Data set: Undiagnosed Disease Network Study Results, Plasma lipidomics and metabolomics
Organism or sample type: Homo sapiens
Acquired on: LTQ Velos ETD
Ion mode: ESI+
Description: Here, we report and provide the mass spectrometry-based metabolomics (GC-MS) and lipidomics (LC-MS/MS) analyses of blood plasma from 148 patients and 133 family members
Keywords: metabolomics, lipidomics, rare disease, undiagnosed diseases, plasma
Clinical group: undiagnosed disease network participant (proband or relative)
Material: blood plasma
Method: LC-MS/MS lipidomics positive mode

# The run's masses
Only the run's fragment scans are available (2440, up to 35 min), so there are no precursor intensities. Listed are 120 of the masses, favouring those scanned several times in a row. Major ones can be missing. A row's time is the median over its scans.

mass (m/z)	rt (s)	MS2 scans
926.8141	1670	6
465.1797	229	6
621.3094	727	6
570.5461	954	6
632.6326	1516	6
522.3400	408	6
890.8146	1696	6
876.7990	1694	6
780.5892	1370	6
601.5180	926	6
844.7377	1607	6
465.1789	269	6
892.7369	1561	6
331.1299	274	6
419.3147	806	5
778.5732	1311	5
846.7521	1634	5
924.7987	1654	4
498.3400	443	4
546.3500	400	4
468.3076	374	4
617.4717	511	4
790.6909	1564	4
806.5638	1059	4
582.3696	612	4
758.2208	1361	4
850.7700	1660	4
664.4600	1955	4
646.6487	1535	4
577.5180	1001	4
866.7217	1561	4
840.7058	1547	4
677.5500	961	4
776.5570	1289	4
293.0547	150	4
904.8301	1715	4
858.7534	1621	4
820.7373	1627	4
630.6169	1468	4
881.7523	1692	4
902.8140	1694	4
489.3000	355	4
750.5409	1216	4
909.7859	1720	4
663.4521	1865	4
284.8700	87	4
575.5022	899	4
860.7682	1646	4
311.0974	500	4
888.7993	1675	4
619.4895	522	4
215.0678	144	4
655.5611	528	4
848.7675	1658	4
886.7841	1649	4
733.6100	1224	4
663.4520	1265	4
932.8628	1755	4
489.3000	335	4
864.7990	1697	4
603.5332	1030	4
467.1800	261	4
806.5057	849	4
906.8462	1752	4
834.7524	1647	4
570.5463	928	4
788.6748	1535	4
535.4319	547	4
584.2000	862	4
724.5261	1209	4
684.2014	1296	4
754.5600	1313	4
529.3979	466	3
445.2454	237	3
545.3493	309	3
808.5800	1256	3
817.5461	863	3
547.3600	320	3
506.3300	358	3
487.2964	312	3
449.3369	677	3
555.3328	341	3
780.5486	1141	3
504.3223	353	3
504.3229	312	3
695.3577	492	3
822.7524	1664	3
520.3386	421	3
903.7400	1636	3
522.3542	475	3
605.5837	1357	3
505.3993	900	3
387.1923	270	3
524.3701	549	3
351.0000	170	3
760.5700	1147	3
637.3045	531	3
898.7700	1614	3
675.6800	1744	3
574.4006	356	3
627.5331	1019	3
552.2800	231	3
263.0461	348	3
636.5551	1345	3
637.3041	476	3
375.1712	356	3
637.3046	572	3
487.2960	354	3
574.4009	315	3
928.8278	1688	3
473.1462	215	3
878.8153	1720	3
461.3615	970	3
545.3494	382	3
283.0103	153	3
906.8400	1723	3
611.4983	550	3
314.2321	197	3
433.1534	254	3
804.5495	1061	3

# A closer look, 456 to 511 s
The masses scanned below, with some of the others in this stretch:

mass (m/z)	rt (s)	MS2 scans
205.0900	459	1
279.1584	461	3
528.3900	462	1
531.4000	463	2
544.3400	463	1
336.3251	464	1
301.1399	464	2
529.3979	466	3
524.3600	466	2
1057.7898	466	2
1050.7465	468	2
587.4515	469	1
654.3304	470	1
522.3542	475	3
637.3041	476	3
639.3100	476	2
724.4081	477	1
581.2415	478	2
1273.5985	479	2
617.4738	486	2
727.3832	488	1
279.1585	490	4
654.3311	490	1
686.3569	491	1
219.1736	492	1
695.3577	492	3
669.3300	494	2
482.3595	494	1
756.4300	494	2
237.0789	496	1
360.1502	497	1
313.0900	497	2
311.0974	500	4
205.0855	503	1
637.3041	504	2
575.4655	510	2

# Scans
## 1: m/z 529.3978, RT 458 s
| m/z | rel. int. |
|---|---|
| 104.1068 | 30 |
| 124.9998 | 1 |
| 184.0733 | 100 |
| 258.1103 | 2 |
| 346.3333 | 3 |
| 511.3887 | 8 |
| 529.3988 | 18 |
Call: Ranked ion formulas (unconfirmed): C32H53N2O4+, score 0.72; C25H58N2O7P+, score 0.25. Under C32H53N2O4+: fragment formulas: 511.3887 C32H51N2O3+, 104.1068 C5H14NO+.

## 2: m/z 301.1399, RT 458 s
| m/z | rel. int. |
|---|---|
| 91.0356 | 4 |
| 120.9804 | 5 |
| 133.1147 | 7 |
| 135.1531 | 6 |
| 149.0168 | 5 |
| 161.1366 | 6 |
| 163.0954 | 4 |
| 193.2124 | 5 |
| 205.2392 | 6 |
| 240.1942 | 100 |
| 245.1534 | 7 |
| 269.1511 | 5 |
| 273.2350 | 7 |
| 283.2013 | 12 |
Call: Ion formula C16H22NaO4+; adduct and structure open. This ion alone may not settle the call.

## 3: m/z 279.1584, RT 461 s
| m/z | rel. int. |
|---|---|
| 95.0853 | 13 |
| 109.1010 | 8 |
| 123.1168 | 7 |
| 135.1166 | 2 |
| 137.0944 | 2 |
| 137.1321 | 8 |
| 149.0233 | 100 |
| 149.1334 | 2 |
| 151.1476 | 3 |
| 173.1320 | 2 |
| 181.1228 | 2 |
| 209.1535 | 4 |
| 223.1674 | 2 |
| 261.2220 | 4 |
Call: Likely formula C16H22O4 ([M+H]+, ion C16H23O4+). Class: Benzene and substituted derivatives.
Peak formulas, by exact mass: 149.0233 C8H5O3+; 137.1321 C10H17+; 123.1168 C9H15+; 109.1010 C8H13+; 95.0853 C7H11+

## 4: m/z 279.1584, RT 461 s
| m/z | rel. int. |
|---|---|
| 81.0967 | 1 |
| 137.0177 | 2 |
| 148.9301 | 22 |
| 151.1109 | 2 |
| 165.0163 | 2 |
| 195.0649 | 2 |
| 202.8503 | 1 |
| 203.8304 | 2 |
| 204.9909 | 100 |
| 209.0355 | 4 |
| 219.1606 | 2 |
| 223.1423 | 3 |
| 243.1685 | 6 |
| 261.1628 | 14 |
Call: Ion formula C16H23O4+; adduct and structure open. This scan alone may not settle the call. Some main peaks are unassigned, so the spectrum may be mixed.

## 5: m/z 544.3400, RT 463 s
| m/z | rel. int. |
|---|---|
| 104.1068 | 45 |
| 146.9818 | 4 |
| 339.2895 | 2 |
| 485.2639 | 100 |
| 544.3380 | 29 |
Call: Best ion formula, uncertain: C28H51NO7P+.

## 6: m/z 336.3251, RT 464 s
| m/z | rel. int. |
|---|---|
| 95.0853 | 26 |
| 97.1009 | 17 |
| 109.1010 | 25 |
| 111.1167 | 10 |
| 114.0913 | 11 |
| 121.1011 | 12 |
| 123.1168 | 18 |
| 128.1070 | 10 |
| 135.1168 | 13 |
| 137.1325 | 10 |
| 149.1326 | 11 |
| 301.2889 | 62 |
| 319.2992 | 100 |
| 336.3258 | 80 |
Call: Tentatively the lipid FA 22:2 amide (C22H41NO, [M+H]+).
Peak formulas, by exact mass: 336.3258 precursor; 319.2992 C22H39O+ loss of NH3; 301.2889 C22H37+ loss of H2O + NH3; 149.1326 C11H17+; 137.1325 C10H17+; 135.1168 C10H15+; 128.1070 C7H14NO+; 123.1168 C9H15+; 121.1011 C9H13+; 114.0913 C6H12NO+; 111.1167 C8H15+; 109.1010 C8H13+; 97.1009 C7H13+; 95.0853 C7H11+

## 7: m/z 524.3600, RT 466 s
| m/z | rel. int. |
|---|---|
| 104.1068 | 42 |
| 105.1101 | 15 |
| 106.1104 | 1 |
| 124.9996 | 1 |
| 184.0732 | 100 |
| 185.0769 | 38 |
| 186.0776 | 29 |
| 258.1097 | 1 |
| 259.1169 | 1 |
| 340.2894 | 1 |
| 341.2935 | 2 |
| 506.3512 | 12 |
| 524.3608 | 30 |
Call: Best ion formula, uncertain: C26H53NO7P+. Class: Glycerophospholipids. The selected precursor is its M+2 isotope peak.

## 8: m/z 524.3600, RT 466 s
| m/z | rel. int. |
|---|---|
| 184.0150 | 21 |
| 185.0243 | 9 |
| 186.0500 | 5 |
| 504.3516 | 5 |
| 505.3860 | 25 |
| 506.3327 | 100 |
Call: Best ion formula, uncertain: C26H53NO7P+. The selected precursor is its M+2 isotope peak.

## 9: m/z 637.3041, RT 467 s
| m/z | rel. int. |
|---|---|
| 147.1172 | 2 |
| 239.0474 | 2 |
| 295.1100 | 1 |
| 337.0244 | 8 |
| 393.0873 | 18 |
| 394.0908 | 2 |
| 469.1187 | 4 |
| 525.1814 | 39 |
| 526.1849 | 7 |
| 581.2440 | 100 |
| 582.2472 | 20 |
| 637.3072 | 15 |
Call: Best ion formula, uncertain: C33H51O8P2+.
Candidates for C33H50O8P2 [M+H]+, with the chance of each: 0.47 CC(C)(C)c1ccc(OP2(=O)OCC3(CO2)COP(=O)(Oc2ccc(C(C)(C)C)cc2C(C)(C)C)OC3)c(C(C)(C)C)c1; 0.53 other
Peak formulas, by exact mass: 637.3072 precursor; 581.2440 C29H43O8P2+ loss of C4H8; 525.1814 C25H35O8P2+; 469.1187 C21H27O8P2+; 393.0873 C15H23O8P2+

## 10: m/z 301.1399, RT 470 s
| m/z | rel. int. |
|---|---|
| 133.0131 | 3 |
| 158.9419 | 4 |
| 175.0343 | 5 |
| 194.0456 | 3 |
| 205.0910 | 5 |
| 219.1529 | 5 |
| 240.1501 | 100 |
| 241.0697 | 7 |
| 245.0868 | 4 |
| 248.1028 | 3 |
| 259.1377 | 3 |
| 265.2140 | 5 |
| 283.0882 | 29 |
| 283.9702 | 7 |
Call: Ion formula C16H22NaO4+; adduct and structure open. This ion alone may not settle the call.

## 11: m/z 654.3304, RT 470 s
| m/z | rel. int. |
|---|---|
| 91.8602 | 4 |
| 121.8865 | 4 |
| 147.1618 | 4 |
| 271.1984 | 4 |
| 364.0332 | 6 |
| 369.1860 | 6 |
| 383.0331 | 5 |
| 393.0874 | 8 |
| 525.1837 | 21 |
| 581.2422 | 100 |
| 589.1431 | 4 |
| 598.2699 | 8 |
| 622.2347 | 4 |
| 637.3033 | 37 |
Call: Best ion formula, uncertain: C33H54NO8P2+.
Candidates for C33H50O8P2 [M+NH4]+, with the chance of each: 0.33 CC(C)(C)c1ccc(OP2(=O)OCC3(CO2)COP(=O)(Oc2ccc(C(C)(C)C)cc2C(C)(C)C)OC3)c(C(C)(C)C)c1; 0.67 other
Peak formulas, by exact mass: 637.3033 C33H51O8P2+ loss of NH3; 598.2699 C29H46NO8P2+ loss of C4H8; 581.2422 C29H43O8P2+ loss of C4H11N; 393.0874 C15H23O8P2+; 364.0332 C12H16NO8P2+

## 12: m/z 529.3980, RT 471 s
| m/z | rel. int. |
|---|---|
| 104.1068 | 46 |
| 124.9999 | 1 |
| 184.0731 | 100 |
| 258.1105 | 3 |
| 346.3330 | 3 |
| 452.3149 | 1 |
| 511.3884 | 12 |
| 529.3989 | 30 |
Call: Losses from the precursor: H2O to 511.3884. Low-mass fragments fit 104.1068 C5H14NO+. Ranked ion formulas (unconfirmed): C25H58N2O7P+, score 0.21.

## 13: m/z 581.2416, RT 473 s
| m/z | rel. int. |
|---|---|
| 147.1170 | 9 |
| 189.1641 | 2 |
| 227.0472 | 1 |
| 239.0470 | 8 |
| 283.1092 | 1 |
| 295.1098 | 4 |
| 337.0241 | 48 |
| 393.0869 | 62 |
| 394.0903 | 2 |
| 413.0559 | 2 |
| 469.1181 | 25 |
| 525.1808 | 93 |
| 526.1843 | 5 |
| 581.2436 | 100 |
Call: Losses from the precursor: C4H8 to 525.1808. Low-mass fragments fit 147.1170 C11H15+.

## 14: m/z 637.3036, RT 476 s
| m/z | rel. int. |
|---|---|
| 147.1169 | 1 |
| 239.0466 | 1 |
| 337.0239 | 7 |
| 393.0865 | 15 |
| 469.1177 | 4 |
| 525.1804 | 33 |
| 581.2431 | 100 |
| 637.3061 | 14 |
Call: Best ion formula, uncertain: C33H51O8P2+. This ion alone may not settle the call.
Peak formulas, by exact mass: 637.3061 precursor; 581.2431 C29H43O8P2+ loss of C4H8; 525.1804 C25H35O8P2+; 393.0865 C15H23O8P2+; 337.0239 C11H15O8P2+

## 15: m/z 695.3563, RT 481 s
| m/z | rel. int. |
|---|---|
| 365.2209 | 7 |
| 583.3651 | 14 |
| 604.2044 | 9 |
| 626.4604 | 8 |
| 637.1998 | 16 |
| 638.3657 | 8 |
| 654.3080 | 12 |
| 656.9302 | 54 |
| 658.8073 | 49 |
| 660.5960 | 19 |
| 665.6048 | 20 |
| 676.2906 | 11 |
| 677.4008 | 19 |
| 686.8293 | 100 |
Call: Best ion formula, uncertain: C35H57N2O8P2+. This ion alone may not settle the call. Some main peaks are unassigned, so the spectrum may be mixed.

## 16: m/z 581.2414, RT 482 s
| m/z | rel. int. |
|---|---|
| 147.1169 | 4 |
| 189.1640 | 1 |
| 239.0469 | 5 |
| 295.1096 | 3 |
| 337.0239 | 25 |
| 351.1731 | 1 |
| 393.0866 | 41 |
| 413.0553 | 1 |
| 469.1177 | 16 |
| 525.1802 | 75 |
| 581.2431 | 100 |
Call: Losses from the precursor: C4H8 to 525.1802. Low-mass fragments fit 147.1169 C11H15+. Ranked ion formulas (unconfirmed): C29H43O8P2+, score 0.21.

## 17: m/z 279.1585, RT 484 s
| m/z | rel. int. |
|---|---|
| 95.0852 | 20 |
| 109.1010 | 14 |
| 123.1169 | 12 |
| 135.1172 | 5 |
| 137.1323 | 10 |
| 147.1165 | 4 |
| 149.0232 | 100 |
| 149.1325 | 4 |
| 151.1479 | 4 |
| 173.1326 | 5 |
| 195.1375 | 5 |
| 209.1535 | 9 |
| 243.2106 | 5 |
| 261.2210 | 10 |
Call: Likely formula C16H22O4 ([M+H]+, ion C16H23O4+).
Peak formulas, by exact mass: 209.1535 C13H21O2+ loss of C3H2O2; 195.1375 C12H19O2+ loss of C4H4O2; 173.1326 C13H17+; 151.1479 C11H19+; 149.0232 C8H5O3+; 137.1323 C10H17+; 135.1172 C10H15+; 123.1169 C9H15+; 109.1010 C8H13+; 95.0852 C7H11+

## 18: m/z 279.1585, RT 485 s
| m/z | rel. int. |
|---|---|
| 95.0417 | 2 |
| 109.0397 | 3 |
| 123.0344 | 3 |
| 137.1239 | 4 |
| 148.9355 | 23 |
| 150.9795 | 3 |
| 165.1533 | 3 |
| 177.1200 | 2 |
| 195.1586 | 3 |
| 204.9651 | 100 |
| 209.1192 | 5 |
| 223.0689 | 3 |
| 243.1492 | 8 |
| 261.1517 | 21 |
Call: Ion formula C16H23O4+; adduct and structure open. This scan alone may not settle the call. Some main peaks are unassigned, so the spectrum may be mixed.

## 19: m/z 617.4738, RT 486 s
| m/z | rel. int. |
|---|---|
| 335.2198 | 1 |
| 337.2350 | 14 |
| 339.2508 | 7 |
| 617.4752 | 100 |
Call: Best ion formula, uncertain: C36H66NaO6+.
Peak formulas, by exact mass: 617.4752 precursor; 339.2508 C18H36NaO4+; 337.2350 C18H34NaO4+; 335.2198 C18H32NaO4+

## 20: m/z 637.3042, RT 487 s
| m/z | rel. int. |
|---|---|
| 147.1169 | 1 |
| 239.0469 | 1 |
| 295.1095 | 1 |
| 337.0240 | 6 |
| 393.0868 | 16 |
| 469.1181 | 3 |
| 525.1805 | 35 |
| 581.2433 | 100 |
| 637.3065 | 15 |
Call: Best ion formula, uncertain: C33H51O8P2+. This ion alone may not settle the call.
Peak formulas, by exact mass: 637.3065 precursor; 581.2433 C29H43O8P2+ loss of C4H8; 525.1805 C25H35O8P2+; 393.0868 C15H23O8P2+; 337.0240 C11H15O8P2+

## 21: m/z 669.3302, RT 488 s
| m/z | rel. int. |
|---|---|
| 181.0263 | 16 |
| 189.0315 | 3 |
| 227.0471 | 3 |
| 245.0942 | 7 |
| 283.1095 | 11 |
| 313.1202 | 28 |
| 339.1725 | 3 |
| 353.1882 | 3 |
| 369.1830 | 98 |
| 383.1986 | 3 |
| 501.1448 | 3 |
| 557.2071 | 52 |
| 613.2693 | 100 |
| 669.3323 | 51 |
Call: Losses from the precursor: C4H8 to 613.2693. Ranked ion formulas (unconfirmed): C34H55O9P2+, score 0.14.

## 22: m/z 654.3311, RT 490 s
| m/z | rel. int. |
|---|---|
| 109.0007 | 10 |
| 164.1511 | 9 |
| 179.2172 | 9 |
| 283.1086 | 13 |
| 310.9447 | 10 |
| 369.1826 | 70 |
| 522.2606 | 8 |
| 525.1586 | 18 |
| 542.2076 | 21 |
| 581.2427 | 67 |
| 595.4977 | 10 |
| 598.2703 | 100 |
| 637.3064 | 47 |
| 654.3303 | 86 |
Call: Best ion formula, uncertain: C33H54NO8P2+. This scan alone may not settle the call.
Peak formulas, by exact mass: 654.3303 precursor; 637.3064 C33H51O8P2+ loss of NH3; 598.2703 C29H46NO8P2+ loss of C4H8; 581.2427 C29H43O8P2+ loss of C4H11N; 542.2076 C25H38NO8P2+; 369.1826 C19H30O5P+; 283.1086 C14H20O4P+

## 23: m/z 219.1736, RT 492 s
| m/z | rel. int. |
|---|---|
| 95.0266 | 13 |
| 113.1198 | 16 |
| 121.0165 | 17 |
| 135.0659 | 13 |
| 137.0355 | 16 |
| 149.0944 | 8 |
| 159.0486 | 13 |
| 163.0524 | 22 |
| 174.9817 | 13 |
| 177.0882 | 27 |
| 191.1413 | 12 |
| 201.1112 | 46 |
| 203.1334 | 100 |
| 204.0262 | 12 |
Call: Best ion formula, uncertain: C15H23O+. This scan alone may not settle the call. Some main peaks are unassigned, so the spectrum may be mixed.

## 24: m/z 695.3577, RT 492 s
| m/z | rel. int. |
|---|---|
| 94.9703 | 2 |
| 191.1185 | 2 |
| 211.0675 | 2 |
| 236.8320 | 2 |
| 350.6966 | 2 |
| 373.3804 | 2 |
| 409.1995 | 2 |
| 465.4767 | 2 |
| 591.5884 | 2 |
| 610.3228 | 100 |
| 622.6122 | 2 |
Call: Best ion formula, uncertain: C35H57N2O8P2+. This ion alone may not settle the call.

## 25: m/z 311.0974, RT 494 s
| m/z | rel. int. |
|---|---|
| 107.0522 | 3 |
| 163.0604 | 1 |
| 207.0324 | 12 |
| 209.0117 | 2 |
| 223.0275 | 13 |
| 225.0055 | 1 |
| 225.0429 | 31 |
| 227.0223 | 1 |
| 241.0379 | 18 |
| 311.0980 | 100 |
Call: Likely siloxane background ion.

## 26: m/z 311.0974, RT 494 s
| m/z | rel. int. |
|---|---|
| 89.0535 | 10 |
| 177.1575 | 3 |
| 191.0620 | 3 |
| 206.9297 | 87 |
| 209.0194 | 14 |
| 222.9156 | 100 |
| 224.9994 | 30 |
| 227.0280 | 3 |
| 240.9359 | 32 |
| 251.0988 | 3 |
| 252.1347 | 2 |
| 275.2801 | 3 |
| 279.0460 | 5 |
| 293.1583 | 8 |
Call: Likely siloxane background ion. This scan alone may not settle the call.

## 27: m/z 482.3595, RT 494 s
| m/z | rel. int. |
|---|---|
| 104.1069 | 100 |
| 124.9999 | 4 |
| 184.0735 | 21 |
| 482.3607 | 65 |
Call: Probably LPC O-16:0, C24H52NO6P, as [M+H]+.
Peak formulas, by exact mass: 482.3607 precursor; 184.0735 C5H15NO4P+; 124.9999 C2H6O4P+; 104.1069 C5H14NO+

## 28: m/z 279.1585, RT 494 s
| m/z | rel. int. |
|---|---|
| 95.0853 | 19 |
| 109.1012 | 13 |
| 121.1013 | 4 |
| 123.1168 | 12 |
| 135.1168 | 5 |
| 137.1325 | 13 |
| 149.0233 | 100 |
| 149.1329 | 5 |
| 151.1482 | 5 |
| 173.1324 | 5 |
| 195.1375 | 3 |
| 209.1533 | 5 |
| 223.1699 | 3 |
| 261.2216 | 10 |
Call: Likely formula C16H22O4 ([M+H]+, ion C16H23O4+). Class: Benzene and substituted derivatives.
Peak formulas, by exact mass: 209.1533 C13H21O2+ loss of C3H2O2; 173.1324 C13H17+; 151.1482 C11H19+; 149.1329 C11H17+; 149.0233 C8H5O3+; 137.1325 C10H17+; 135.1168 C10H15+; 123.1168 C9H15+; 121.1013 C9H13+; 109.1012 C8H13+; 95.0853 C7H11+

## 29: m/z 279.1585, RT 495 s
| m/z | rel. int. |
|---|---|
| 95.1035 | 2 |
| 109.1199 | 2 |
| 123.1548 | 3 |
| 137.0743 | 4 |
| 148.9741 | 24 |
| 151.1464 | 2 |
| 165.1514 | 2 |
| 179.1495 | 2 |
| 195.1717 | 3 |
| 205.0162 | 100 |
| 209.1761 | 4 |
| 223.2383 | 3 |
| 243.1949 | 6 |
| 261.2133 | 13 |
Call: Ion formula C16H23O4+; adduct and structure open. This scan alone may not settle the call. Some main peaks are unassigned, so the spectrum may be mixed.

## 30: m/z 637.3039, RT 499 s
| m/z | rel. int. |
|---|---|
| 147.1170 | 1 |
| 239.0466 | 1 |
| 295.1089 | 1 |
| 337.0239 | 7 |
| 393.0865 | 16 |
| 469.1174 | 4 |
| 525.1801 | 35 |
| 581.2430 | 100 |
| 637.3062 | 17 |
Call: Losses from the precursor: C4H8 to 581.2430. Ranked ion formulas (unconfirmed): C27H50NaO15+, score 0.40.

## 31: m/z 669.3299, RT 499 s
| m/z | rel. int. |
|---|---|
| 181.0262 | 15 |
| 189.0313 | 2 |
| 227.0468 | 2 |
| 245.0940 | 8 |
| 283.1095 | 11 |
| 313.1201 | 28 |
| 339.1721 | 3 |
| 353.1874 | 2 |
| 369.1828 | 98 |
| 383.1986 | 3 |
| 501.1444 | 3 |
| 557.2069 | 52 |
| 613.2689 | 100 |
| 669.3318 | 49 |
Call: Losses from the precursor: C4H8 to 613.2689. Ranked ion formulas (unconfirmed): C34H55O9P2+, score 0.24.

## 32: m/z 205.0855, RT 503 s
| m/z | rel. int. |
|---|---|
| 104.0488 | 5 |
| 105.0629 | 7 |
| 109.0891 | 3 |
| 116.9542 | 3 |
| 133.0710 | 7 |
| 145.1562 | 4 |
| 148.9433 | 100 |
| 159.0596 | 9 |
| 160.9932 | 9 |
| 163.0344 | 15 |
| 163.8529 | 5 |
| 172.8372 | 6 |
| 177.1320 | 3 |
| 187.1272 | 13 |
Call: Best ion formula, uncertain: C12H13O3+. This scan alone may not settle the call. Some main peaks are unassigned, so the spectrum may be mixed.

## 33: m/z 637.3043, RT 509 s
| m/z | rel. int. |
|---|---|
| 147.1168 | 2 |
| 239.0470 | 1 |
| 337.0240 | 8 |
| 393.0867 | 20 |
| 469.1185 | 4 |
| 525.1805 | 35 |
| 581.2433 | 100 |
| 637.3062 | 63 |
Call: Losses from the precursor: C4H8 to 581.2433. Ranked ion formulas (unconfirmed): C29H49O15+, score 0.88. If right, neutral C29H48O15, [M+H]+. Under C29H49O15+: fragment formulas: 581.2433 C25H41O15+, 525.1805 C21H33O15+, 393.0867 C11H21O15+.

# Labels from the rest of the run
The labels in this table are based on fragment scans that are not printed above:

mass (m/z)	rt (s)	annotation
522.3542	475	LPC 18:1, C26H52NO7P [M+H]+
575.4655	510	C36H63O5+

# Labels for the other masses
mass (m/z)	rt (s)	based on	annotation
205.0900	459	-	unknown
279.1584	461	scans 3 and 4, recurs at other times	probably C16H22O4 [M+H]+ (perhaps background, or a peak's tail)
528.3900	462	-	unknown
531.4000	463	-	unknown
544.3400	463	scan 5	tentatively C28H51NO7P+
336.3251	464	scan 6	tentatively FA 22:2 amide, C22H41NO [M+H]+, usually a lab contaminant
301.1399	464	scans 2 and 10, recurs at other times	probably C16H22NaO4+ (perhaps background, or a peak's tail)
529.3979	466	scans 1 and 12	unknown
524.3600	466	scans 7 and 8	perhaps an isotope peak of C26H53NO7P+
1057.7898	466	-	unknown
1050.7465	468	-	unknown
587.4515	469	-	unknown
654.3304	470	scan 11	tentatively C33H54NO8P2+
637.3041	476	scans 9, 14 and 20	tentatively C33H51O8P2+
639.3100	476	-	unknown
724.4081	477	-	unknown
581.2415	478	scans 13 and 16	unknown
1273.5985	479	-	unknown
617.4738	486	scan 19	tentatively C36H66NaO6+
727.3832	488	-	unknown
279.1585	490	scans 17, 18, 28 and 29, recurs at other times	probably C16H22O4 [M+H]+ (perhaps background, or a peak's tail)
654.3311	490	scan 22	tentatively C33H54NO8P2+
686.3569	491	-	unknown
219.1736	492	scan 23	tentatively C15H23O+ (the spectrum may be mixed)
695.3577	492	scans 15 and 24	tentatively C35H57N2O8P2+ (the spectrum may be mixed)
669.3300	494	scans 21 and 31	unknown
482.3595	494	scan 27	likely LPC O-16:0, C24H52NO6P [M+H]+
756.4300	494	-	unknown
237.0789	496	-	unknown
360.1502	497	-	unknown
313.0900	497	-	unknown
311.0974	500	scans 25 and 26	probably a siloxane background ion
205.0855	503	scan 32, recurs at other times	tentatively C12H13O3+ (the spectrum may be mixed) (perhaps background, or a peak's tail)
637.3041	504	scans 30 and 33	unknown